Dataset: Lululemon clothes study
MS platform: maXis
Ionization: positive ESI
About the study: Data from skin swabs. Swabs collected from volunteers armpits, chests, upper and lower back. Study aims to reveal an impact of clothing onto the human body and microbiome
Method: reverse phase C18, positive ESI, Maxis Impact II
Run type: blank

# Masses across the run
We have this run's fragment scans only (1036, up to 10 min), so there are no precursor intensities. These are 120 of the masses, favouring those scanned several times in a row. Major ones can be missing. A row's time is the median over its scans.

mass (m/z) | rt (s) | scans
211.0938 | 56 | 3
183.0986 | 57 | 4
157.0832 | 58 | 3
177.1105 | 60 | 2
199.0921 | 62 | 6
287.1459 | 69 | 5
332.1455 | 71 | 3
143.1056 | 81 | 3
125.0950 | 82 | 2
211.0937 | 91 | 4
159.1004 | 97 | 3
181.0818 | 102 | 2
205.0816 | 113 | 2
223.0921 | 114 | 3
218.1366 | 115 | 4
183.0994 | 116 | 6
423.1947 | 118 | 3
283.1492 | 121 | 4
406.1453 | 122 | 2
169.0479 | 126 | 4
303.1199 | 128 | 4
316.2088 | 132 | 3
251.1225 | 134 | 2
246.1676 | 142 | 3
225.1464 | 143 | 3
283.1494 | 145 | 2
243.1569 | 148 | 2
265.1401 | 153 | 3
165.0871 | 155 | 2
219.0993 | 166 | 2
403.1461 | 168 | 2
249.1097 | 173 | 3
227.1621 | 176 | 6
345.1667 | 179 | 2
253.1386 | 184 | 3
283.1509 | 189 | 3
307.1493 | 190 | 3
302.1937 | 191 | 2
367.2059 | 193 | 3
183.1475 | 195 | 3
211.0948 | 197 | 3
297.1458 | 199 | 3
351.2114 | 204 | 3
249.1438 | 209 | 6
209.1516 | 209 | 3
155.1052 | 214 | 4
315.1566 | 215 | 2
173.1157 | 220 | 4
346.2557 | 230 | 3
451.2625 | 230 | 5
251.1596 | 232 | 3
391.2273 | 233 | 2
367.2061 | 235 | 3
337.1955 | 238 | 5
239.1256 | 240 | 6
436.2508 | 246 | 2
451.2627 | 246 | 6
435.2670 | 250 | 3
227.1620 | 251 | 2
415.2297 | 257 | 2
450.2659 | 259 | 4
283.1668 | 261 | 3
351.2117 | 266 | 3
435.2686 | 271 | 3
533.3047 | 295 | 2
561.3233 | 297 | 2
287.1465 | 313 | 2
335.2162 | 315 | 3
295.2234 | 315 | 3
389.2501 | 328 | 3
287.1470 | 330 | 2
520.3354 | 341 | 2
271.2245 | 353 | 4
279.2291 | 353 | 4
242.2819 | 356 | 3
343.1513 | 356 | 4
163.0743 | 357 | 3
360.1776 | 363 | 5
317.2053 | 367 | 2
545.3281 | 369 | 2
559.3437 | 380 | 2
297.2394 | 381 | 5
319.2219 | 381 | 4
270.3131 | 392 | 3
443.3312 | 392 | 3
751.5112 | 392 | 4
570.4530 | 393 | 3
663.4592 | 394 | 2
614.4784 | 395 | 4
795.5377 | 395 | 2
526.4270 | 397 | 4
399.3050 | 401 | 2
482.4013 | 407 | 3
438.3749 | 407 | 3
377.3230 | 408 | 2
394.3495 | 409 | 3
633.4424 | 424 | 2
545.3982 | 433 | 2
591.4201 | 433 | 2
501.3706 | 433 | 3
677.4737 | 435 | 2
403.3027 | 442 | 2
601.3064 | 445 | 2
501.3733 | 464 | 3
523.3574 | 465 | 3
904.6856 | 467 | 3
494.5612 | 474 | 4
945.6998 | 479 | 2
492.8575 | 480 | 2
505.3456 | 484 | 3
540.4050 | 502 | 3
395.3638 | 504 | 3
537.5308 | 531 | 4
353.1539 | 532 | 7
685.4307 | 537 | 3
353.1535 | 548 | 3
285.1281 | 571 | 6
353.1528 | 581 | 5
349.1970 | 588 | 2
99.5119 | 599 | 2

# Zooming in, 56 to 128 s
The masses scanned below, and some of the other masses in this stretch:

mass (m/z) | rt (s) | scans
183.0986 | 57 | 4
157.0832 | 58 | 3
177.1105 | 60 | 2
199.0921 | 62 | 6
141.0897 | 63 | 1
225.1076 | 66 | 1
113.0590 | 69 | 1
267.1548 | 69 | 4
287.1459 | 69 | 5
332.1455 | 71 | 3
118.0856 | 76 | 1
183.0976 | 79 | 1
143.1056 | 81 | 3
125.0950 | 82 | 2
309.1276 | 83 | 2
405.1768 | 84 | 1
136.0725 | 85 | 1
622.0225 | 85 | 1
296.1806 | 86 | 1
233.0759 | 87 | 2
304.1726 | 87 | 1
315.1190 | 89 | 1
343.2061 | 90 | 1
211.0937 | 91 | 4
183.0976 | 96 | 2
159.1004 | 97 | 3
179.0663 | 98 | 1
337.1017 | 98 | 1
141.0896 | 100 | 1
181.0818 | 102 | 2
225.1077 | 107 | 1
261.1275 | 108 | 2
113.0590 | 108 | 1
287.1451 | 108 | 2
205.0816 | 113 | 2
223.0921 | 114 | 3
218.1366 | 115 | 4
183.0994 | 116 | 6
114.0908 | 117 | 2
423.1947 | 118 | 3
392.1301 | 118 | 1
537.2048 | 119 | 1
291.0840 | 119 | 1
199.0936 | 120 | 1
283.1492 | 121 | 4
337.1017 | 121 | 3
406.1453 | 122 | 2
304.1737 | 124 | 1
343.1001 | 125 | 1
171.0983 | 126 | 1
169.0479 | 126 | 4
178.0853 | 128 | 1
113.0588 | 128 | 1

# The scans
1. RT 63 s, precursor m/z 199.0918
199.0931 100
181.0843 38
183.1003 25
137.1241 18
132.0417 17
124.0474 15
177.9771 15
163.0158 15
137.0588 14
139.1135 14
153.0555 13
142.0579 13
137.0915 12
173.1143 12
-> Best ion formula, uncertain: C8H16NaO4+. This ion alone may not settle the call.

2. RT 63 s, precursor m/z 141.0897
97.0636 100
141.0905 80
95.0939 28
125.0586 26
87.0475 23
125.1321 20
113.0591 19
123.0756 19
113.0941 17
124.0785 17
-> Best ion formula, uncertain: C8H13O2+.
Assigned peaks: 97.0636 C6H9O+; 113.0591 C6H9O2+; 125.0586 C7H9O2+; 141.0905 C8H13O2+ precursor

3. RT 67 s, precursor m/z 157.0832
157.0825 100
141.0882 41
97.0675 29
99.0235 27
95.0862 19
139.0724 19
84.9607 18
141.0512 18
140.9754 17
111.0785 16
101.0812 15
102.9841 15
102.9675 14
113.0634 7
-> Best ion formula, uncertain: C6H14NaO3+. A better scan would help confirm this.

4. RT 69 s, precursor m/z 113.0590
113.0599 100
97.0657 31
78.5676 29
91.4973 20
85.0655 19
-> Best ion formula, uncertain: C6H9O2+. A better scan would help confirm this.

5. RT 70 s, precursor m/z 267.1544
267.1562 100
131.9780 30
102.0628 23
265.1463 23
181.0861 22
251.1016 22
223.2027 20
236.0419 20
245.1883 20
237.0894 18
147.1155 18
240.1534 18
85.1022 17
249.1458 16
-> Mass differences fit H2O to 249.1458. Fragments with one fitting formula: 85.1022 C6H13+.

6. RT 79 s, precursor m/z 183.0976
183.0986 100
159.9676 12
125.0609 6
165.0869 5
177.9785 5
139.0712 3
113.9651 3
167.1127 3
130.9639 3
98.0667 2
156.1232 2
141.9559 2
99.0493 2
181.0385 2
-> Reads as inorganic or metal-containing ion. A better scan would help confirm this.

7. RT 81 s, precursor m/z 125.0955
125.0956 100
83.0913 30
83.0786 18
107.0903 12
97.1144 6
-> Best ion formula, uncertain: C8H13O+. A better scan would help confirm this.

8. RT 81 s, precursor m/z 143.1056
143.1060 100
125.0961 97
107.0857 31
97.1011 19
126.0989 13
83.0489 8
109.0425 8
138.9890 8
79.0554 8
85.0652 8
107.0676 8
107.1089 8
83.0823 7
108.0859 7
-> C8H15O2+; most likely C8H14O2 as [M+H]+. No structure assigned.
Assigned peaks: 79.0554 C6H7+; 83.0489 C5H7O+; 85.0652 C5H9O+; 97.1011 C7H13+; 107.0857 C8H11+; 125.0961 C8H13O+; 143.1060 C8H15O2+ precursor
Chance of each structure for C8H14O2 [M+H]+: CCCC1CCCC(=O)O1: 28%; gamma-Octanolactone, CCCCC1CCC(=O)O1: 9%; 4-butyl-2-methylidene-1,3-dioxolane, C=C1OCC(CCCC)O1: 5%; not listed: 58%

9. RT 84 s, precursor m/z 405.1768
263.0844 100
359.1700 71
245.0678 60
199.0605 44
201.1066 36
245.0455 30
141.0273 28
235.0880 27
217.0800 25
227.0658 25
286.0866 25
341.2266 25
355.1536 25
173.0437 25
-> Mass differences fit CH2O2 to 359.1700. Ranked ion formulas (unconfirmed): C20H26FN4O2S+, score 0.77. If right, neutral C20H25FN4O2S, [M+H]+. If C20H26FN4O2S+: assigned product ions: 359.1700 C19H24FN4S+, 355.1536 C19H20FN4O2+.

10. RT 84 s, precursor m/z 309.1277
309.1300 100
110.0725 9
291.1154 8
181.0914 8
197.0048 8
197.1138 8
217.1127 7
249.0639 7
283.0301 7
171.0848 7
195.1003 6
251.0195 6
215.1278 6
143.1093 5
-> Best ion formula, uncertain: C14H22NaO6+. This ion alone may not settle the call.

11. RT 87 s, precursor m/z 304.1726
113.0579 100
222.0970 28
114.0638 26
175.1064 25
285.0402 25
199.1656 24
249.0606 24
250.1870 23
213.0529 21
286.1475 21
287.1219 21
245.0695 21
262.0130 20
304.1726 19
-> Best ion formula, uncertain: C14H26NO6+. A better scan would help confirm this. Some main peaks are unassigned, so the spectrum may be mixed.

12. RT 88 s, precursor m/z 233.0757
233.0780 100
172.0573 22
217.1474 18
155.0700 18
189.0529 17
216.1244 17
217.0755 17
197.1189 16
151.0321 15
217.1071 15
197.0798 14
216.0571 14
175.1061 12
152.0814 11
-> Best ion formula, uncertain: C11H14NaO4+. This ion alone may not settle the call.

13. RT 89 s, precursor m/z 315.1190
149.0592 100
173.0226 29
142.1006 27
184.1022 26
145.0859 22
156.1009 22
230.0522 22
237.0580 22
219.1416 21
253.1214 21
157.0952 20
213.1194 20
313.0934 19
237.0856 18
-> Best ion formula, uncertain: C18H19O5+. A better scan would help confirm this.

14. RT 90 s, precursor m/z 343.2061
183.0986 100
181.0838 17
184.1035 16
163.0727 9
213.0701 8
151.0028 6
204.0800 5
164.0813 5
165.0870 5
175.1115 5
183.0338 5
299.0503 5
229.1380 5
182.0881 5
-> Ion formula C16H32NaO6+; adduct and structure open. A better scan would help confirm this.
Assigned peaks: 165.0870 C8H14NaO2+; 181.0838 C8H14NaO3+; 183.0986 C8H16NaO3+

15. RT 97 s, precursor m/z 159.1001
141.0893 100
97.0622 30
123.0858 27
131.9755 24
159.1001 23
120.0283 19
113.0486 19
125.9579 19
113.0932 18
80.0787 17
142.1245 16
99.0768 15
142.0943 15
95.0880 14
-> Ion formula C8H15O3+; adduct and structure open. A better scan would help confirm this. Some main peaks are unassigned, so the spectrum may be mixed.

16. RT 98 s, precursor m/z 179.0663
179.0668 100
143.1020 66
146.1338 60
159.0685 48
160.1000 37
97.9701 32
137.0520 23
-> Best ion formula, uncertain: C8H12NaO3+. This ion alone may not settle the call. Some main peaks are unassigned, so the spectrum may be mixed.

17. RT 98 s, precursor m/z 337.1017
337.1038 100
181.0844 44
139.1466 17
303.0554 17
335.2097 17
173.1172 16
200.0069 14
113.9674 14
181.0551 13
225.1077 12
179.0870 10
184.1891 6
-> Best ion formula, uncertain: C18H18NaO5+. This ion alone may not settle the call.

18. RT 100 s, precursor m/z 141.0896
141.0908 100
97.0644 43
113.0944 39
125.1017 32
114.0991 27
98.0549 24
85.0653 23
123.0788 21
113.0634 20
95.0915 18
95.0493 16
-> Ion formula C8H13O2+; adduct and structure open. A better scan would help confirm this.
Assigned peaks: 85.0653 C5H9O+; 95.0493 C6H7O+; 97.0644 C6H9O+; 113.0944 C7H13O+; 123.0788 C8H11O+; 141.0908 C8H13O2+ precursor

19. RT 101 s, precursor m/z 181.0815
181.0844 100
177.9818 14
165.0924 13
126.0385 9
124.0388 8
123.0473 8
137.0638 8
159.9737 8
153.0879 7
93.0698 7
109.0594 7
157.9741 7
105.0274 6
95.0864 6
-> Best ion formula, uncertain: C8H14NaO3+. This ion alone may not settle the call.

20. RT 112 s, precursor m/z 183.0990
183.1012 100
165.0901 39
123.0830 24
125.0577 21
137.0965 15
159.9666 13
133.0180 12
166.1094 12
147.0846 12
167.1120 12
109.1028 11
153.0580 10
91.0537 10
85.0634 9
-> Best ion formula, uncertain: C10H15O3+. Possibly formed in the source.

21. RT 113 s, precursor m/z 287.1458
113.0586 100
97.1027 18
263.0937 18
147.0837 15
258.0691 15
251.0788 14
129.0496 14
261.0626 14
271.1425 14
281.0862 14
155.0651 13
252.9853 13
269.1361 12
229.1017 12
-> Mass differences fit H2O to 269.1361. Fragments with one fitting formula: 97.1027 C7H13+.

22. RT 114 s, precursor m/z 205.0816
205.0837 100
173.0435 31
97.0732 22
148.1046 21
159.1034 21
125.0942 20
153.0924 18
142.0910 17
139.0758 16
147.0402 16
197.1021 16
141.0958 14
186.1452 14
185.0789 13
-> Ion formula C10H14NaO3+; adduct and structure open. This ion alone may not settle the call.

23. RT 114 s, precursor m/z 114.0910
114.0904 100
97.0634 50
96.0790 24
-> C6H12NO+; most likely C6H11NO as [M+H]+. No structure assigned. A better scan would help confirm this.
Assigned peaks: 96.0790 C6H10N+; 97.0634 C6H9O+; 114.0904 C6H12NO+ precursor
Chance of each structure for C6H11NO [M+H]+: 1-imino-4-methylpentan-3-one, CC(C)C(=O)CC=N: 23%; CCC(O)=CC(C)=N: 5%; not listed: 72%

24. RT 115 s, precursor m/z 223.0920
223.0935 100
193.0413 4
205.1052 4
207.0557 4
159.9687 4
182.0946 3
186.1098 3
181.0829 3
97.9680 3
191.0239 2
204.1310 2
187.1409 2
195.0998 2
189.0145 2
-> Best ion formula, uncertain: C10H16NaO4+. A better scan would help confirm this.

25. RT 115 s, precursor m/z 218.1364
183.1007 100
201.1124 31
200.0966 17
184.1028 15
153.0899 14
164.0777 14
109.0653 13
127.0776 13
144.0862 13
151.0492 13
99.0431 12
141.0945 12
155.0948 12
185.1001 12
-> Ion formula C10H20NO4+; adduct and structure open. A better scan would help confirm this.
Assigned peaks: 99.0431 C5H7O2+; 109.0653 C7H9O+; 153.0899 C9H13O2+; 183.1007 C10H15O3+; 201.1124 C10H17O4+

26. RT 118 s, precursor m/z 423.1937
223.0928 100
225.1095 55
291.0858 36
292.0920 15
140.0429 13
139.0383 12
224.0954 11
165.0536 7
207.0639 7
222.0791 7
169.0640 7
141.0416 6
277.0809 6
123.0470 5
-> Best ion formula, uncertain: C20H32NaO8+. A better scan would help confirm this.
Assigned peaks: 223.0928 C10H16NaO4+; 225.1095 C10H18NaO4+; 291.0858 C13H16NaO6+

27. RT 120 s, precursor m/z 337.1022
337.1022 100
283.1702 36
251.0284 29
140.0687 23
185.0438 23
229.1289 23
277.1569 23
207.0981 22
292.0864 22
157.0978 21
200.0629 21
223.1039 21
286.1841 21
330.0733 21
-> Ion formula C18H18NaO5+; adduct and structure open. This ion alone may not settle the call. Some main peaks are unassigned, so the spectrum may be mixed.

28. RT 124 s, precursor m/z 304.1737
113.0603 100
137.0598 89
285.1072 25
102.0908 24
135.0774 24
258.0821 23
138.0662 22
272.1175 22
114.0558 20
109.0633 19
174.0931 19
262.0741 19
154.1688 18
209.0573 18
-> Ranked ion formulas (unconfirmed): C14H26NO6+, score 0.64. If C14H26NO6+: assigned product ions: 174.0931 C11H12NO+, 137.0598 C8H9O2+, 113.0603 C6H9O2+, 109.0633 C7H9O+.

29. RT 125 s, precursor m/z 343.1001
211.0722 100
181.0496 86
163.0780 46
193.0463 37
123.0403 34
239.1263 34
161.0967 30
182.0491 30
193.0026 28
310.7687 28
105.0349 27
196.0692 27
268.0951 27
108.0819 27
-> Mass differences fit C6H10O5 to 181.0496. Fragments with one fitting formula: 108.0819 C7H10N+.

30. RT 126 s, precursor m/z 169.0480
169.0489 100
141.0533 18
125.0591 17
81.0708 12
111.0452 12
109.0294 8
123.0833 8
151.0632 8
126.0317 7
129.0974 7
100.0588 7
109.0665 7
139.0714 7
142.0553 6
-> Best ion formula, uncertain: C8H9O4+. A better scan would help confirm this.

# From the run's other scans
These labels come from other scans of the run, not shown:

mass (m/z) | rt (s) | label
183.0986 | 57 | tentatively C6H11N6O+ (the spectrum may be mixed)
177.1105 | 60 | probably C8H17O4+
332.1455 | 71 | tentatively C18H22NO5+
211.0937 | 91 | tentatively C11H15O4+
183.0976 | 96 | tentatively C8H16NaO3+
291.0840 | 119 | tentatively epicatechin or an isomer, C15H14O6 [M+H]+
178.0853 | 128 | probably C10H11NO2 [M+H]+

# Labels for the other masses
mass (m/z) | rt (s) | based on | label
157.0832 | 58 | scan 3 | tentatively C6H14NaO3+
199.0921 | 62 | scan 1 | tentatively C8H16NaO4+
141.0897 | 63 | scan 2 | tentatively C8H13O2+
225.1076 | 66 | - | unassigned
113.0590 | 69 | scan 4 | tentatively C6H9O2+
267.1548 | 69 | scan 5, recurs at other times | unassigned (perhaps background, or a peak's tail)
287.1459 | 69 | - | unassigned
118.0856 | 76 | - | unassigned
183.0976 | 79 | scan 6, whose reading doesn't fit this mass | unassigned
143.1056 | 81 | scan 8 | probably C8H14O2 [M+H]+
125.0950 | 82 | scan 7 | tentatively C8H13O+
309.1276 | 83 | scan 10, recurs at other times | tentatively C14H22NaO6+ (perhaps background, or a peak's tail)
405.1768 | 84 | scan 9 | unassigned
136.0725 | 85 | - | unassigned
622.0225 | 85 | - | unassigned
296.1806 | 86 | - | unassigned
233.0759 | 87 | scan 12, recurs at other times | tentatively C11H14NaO4+ (perhaps background, or a peak's tail)
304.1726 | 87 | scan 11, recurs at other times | tentatively C14H26NO6+ (the spectrum may be mixed) (perhaps background, or a peak's tail)
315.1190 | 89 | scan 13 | tentatively C18H19O5+
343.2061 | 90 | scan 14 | probably C16H32NaO6+
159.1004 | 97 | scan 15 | probably C8H15O3+ (the spectrum may be mixed)
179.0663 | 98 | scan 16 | tentatively C8H12NaO3+ (the spectrum may be mixed)
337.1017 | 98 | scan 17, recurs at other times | tentatively C18H18NaO5+ (perhaps background, or a peak's tail)
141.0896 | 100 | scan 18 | probably C8H13O2+
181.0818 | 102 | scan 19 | tentatively C8H14NaO3+
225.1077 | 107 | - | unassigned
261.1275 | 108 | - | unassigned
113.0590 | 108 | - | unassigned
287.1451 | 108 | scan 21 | unassigned
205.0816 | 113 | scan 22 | probably C10H14NaO3+
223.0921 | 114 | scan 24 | tentatively C10H16NaO4+
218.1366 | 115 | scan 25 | probably C10H20NO4+
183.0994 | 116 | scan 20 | tentatively C10H15O3+
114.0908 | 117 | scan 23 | probably C6H11NO [M+H]+
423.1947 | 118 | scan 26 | tentatively C20H32NaO8+
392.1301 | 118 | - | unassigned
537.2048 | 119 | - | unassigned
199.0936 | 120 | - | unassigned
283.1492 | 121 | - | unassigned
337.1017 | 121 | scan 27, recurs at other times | probably C18H18NaO5+ (the spectrum may be mixed) (perhaps background, or a peak's tail)
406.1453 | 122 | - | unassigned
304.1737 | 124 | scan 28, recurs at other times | unassigned (perhaps background, or a peak's tail)
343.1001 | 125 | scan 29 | unassigned
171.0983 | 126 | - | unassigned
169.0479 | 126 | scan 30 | tentatively C8H9O4+
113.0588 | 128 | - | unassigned